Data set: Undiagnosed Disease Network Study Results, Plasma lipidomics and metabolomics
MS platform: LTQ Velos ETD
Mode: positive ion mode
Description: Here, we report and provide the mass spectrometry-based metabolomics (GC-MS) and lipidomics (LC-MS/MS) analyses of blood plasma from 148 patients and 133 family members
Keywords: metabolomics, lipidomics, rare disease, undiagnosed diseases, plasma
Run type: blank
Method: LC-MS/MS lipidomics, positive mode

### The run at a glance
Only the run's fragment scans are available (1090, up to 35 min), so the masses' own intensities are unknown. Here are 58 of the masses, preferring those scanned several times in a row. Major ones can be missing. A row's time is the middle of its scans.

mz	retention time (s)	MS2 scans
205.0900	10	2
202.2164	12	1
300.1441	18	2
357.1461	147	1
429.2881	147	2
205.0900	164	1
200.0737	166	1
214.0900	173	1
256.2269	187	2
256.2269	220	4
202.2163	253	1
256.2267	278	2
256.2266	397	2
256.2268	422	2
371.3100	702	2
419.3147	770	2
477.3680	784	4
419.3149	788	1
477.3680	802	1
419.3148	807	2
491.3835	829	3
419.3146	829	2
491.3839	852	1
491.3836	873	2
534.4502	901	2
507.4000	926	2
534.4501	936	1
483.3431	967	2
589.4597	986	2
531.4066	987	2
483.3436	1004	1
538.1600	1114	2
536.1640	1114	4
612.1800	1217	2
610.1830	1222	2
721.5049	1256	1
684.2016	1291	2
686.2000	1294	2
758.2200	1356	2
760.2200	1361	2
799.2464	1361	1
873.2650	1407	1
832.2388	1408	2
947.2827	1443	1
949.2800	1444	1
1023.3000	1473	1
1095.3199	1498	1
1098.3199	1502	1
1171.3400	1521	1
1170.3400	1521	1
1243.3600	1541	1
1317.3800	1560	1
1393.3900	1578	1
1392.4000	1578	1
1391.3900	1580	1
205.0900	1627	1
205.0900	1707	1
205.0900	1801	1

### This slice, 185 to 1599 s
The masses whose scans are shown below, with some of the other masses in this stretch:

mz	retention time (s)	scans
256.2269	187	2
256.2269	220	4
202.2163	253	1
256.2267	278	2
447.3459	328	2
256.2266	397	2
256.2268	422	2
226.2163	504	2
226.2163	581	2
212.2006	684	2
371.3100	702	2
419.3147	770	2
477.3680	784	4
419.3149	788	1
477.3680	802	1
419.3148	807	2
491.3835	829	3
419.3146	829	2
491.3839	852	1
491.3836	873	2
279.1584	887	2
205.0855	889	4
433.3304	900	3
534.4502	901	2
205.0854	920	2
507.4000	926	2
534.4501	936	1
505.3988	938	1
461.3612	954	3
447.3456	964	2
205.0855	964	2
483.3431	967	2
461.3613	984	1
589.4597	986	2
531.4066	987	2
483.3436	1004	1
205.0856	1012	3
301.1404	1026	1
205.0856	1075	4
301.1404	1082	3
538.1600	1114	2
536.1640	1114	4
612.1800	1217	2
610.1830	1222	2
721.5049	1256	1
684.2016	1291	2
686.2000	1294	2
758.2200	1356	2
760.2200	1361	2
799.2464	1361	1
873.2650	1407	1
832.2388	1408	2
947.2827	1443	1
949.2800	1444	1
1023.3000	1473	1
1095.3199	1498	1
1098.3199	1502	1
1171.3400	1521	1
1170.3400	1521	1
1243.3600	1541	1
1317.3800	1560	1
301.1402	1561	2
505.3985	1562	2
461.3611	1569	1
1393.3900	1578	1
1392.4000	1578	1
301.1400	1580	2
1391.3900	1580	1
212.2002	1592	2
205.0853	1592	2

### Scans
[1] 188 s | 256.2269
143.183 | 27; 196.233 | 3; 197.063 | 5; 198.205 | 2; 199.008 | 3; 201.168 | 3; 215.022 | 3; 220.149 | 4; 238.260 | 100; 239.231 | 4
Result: Ion formula probably C15H30NO2+. This scan alone may not settle the call. Some main peaks are unassigned, so the spectrum may be mixed.

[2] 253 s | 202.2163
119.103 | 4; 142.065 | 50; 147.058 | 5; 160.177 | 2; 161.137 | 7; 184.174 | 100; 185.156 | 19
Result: Ion formula probably C12H28NO+. Some main peaks are unassigned, so the spectrum may be mixed.

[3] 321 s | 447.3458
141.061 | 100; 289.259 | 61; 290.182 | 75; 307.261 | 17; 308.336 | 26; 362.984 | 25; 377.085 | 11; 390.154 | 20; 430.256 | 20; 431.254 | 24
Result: Ion formula probably C28H47O4+. Some main peaks are unassigned, so the spectrum may be mixed.

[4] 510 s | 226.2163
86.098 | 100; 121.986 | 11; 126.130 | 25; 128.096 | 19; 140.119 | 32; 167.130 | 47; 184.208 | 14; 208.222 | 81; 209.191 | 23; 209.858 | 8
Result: Ion formula probably C14H28NO+. Some main peaks are unassigned, so the spectrum may be mixed.

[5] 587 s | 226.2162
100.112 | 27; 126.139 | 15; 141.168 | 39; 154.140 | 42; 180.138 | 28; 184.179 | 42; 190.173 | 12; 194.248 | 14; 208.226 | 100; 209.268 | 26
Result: Not annotated.

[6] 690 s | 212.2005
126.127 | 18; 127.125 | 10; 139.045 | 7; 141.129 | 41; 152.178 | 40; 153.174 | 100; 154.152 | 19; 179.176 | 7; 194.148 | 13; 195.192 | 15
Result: Ion formula probably C13H26NO+. Some main peaks are unassigned, so the spectrum may be mixed.

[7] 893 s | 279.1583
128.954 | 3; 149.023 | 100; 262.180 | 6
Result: C16H23O4+; most likely C16H22O4 as [M+H]+. No structure assigned. Likely class: Benzene and substituted derivatives.
Peaks:
  m/z 149.023 C8H5O3+

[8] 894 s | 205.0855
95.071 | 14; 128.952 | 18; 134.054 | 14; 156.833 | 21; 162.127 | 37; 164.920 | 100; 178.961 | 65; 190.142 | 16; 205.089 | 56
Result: Likely inorganic or metal-containing ion. This scan alone may not settle the call.

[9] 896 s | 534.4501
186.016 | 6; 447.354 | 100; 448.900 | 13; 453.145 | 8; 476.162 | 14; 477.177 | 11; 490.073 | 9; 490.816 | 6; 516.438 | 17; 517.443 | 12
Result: Ion formula probably C33H60NO4+. Some main peaks are unassigned, so the spectrum may be mixed.

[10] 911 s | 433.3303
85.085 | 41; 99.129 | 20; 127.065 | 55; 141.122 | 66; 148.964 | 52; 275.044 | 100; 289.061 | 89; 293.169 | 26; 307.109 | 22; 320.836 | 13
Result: Ion formula probably C27H45O4+. This scan alone may not settle the call. Some main peaks are unassigned, so the spectrum may be mixed.

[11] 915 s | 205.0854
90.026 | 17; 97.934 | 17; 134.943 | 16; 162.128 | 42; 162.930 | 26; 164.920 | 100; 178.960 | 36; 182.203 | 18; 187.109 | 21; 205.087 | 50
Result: Ion formula probably C12H13O3+. This scan alone may not settle the call.

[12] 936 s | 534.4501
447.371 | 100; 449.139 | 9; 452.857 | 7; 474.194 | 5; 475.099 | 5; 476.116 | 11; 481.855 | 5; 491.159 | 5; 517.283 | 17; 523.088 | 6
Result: Ion formula probably C33H60NO4+. This scan alone may not settle the call.
Peaks:
  m/z 447.371 C28H49NO3+•

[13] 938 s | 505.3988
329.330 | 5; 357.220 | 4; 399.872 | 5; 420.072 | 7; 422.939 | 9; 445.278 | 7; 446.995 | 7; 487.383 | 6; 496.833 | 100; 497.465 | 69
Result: Ion formula probably C30H53N2O4+. This scan alone may not settle the call. Some main peaks are unassigned, so the spectrum may be mixed.

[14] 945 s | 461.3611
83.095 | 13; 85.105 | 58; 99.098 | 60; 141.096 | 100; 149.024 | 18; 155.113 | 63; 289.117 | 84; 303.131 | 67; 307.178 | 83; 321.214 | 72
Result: Ion formula probably C29H49O4+. This scan alone may not settle the call. Some main peaks are unassigned, so the spectrum may be mixed.

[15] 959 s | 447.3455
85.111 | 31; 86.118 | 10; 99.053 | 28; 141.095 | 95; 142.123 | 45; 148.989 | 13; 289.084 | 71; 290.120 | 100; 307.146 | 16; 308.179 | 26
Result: Ion formula probably C28H47O4+. This scan alone may not settle the call. Some main peaks are unassigned, so the spectrum may be mixed.

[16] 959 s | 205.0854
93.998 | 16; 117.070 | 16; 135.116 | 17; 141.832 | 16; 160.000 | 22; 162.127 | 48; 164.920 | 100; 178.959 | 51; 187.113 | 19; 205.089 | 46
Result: Likely inorganic or metal-containing ion. This scan alone may not settle the call.

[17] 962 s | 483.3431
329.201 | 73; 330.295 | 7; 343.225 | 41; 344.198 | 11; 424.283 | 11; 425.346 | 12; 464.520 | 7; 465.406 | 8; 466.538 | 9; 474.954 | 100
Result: Ion formula probably C29H48NaO4+. This ion alone may not settle the call.

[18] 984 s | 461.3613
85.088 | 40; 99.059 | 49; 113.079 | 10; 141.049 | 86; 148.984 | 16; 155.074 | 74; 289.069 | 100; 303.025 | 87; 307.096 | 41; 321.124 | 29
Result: Ion formula probably C29H49O4+. This scan alone may not settle the call. Some main peaks are unassigned, so the spectrum may be mixed.

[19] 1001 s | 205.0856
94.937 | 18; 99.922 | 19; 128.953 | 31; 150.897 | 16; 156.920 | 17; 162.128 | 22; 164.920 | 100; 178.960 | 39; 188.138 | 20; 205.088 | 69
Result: Ion formula probably C12H13O3+. This scan alone may not settle the call.

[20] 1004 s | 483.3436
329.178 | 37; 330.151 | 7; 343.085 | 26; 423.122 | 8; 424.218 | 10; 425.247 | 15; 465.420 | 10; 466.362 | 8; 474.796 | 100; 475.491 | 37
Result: The ion is C29H48NaO4+. This ion alone may not settle the call.

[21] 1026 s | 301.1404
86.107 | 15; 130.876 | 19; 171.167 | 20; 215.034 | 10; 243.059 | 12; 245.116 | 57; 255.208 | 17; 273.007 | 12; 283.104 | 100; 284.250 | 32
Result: Ion formula probably C16H22NaO4+. Some main peaks are unassigned, so the spectrum may be mixed.

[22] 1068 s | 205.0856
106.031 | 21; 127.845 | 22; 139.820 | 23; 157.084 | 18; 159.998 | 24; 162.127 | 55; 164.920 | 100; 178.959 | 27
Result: Ion formula probably C12H13O3+. This scan alone may not settle the call.

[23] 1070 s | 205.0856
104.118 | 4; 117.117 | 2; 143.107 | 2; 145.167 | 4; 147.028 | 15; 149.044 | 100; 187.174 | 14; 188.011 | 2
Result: Likely siloxane background ion.

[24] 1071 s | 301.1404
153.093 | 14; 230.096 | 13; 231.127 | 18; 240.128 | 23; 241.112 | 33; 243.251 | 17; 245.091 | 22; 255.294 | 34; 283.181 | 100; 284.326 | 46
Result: Ion formula probably C16H22NaO4+. This scan alone may not settle the call. Some main peaks are unassigned, so the spectrum may be mixed.

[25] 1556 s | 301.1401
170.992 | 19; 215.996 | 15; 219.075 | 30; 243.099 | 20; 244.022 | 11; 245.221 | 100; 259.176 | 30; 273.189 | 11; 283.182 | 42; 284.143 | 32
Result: Ion formula probably C16H22NaO4+. This scan alone may not settle the call.

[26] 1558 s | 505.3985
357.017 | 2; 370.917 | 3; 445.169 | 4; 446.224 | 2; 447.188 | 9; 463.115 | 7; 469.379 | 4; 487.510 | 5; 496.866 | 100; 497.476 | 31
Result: Likely siloxane background ion. This scan alone may not settle the call.

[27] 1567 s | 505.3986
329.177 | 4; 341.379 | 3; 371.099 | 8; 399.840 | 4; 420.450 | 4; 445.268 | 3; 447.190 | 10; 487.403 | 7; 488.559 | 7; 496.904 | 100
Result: Likely siloxane background ion. This scan alone may not settle the call.

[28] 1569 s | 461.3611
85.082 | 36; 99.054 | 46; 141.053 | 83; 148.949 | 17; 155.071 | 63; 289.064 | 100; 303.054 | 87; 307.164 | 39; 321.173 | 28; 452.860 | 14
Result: Ion formula probably C29H49O4+. This scan alone may not settle the call. Some main peaks are unassigned, so the spectrum may be mixed.

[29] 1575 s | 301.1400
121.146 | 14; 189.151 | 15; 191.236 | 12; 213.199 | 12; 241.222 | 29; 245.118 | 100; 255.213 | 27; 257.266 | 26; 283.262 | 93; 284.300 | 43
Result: Ion formula probably C16H22NaO4+. This scan alone may not settle the call.

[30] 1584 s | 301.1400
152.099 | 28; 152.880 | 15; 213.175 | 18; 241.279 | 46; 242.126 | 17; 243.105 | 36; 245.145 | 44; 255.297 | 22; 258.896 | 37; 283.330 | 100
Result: Ion formula probably C16H22NaO4+. This scan alone may not settle the call. Some main peaks are unassigned, so the spectrum may be mixed.

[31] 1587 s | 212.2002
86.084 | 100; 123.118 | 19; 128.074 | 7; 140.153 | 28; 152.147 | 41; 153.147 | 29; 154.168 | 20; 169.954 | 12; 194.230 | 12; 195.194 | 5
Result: Ion formula probably C13H26NO+. This scan alone may not settle the call. Some main peaks are unassigned, so the spectrum may be mixed.

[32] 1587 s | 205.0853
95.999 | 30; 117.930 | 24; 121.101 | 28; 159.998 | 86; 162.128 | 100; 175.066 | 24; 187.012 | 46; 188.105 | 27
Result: Unassigned.

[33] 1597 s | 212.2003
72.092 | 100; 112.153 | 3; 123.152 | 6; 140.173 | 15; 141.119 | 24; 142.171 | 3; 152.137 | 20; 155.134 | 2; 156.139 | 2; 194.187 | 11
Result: Ion formula probably C13H26NO+. Some main peaks are unassigned, so the spectrum may be mixed.

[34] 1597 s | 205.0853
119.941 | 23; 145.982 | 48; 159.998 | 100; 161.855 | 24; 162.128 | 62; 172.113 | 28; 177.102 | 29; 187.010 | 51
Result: Ion formula probably C12H13O3+. This scan alone may not settle the call.

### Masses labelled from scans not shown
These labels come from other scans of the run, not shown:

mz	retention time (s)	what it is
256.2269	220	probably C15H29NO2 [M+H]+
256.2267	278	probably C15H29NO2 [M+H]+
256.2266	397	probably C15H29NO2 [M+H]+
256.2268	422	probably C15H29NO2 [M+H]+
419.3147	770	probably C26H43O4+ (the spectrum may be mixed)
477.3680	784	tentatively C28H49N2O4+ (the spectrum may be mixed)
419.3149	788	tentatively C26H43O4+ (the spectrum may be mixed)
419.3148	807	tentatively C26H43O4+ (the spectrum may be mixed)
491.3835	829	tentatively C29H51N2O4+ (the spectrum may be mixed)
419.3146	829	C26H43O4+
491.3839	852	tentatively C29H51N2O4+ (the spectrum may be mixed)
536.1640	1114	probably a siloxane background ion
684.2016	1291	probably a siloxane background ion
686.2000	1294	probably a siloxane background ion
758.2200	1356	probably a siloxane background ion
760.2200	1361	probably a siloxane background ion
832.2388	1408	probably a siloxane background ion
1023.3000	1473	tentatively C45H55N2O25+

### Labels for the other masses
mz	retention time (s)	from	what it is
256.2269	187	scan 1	tentatively C15H30NO2+ (the spectrum may be mixed)
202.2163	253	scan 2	tentatively C12H28NO+ (the spectrum may be mixed)
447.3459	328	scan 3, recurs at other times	tentatively C28H47O4+ (the spectrum may be mixed) (perhaps background, or a peak's tail)
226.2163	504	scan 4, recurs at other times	tentatively C14H28NO+ (the spectrum may be mixed) (perhaps background, or a peak's tail)
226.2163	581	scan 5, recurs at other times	unknown (perhaps background, or a peak's tail)
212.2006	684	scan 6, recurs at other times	tentatively C13H26NO+ (the spectrum may be mixed) (perhaps background, or a peak's tail)
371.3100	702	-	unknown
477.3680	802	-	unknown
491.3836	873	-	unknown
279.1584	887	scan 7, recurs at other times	probably C16H22O4 [M+H]+ (perhaps background, or a peak's tail)
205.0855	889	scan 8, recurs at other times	probably an inorganic or metal-containing ion (perhaps background, or a peak's tail)
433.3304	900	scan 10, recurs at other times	tentatively C27H45O4+ (the spectrum may be mixed) (perhaps background, or a peak's tail)
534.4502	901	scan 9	tentatively C33H60NO4+ (the spectrum may be mixed)
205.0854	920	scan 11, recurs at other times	tentatively C12H13O3+ (perhaps background, or a peak's tail)
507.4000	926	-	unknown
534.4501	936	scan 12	tentatively C33H60NO4+
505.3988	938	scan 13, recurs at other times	tentatively C30H53N2O4+ (the spectrum may be mixed) (perhaps background, or a peak's tail)
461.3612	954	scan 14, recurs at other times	tentatively C29H49O4+ (the spectrum may be mixed) (perhaps background, or a peak's tail)
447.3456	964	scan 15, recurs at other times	tentatively C28H47O4+ (the spectrum may be mixed) (perhaps background, or a peak's tail)
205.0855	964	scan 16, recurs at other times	probably an inorganic or metal-containing ion (perhaps background, or a peak's tail)
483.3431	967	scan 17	tentatively C29H48NaO4+
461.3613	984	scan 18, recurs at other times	tentatively C29H49O4+ (the spectrum may be mixed) (perhaps background, or a peak's tail)
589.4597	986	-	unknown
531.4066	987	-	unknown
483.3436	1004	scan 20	probably C29H48NaO4+
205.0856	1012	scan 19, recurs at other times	tentatively C12H13O3+ (perhaps background, or a peak's tail)
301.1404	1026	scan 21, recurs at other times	tentatively C16H22NaO4+ (the spectrum may be mixed) (perhaps background, or a peak's tail)
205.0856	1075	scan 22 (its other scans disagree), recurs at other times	tentatively C12H13O3+ (perhaps background, or a peak's tail)
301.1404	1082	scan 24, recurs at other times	tentatively C16H22NaO4+ (the spectrum may be mixed) (perhaps background, or a peak's tail)
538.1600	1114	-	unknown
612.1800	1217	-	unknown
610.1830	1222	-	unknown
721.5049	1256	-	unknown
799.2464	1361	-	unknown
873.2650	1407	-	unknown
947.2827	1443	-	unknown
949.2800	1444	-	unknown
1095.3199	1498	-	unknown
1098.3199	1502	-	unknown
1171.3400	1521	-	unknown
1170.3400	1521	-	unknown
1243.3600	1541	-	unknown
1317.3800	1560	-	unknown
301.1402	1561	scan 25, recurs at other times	tentatively C16H22NaO4+ (perhaps background, or a peak's tail)
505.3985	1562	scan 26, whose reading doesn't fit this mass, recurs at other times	unknown (perhaps background, or a peak's tail)
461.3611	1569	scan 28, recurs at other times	tentatively C29H49O4+ (the spectrum may be mixed) (perhaps background, or a peak's tail)
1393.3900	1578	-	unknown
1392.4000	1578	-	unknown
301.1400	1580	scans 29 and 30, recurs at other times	tentatively C16H22NaO4+ (perhaps background, or a peak's tail)
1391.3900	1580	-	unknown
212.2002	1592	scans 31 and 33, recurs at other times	tentatively C13H26NO+ (the spectrum may be mixed) (perhaps background, or a peak's tail)
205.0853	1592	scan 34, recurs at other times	tentatively C12H13O3+ (perhaps background, or a peak's tail)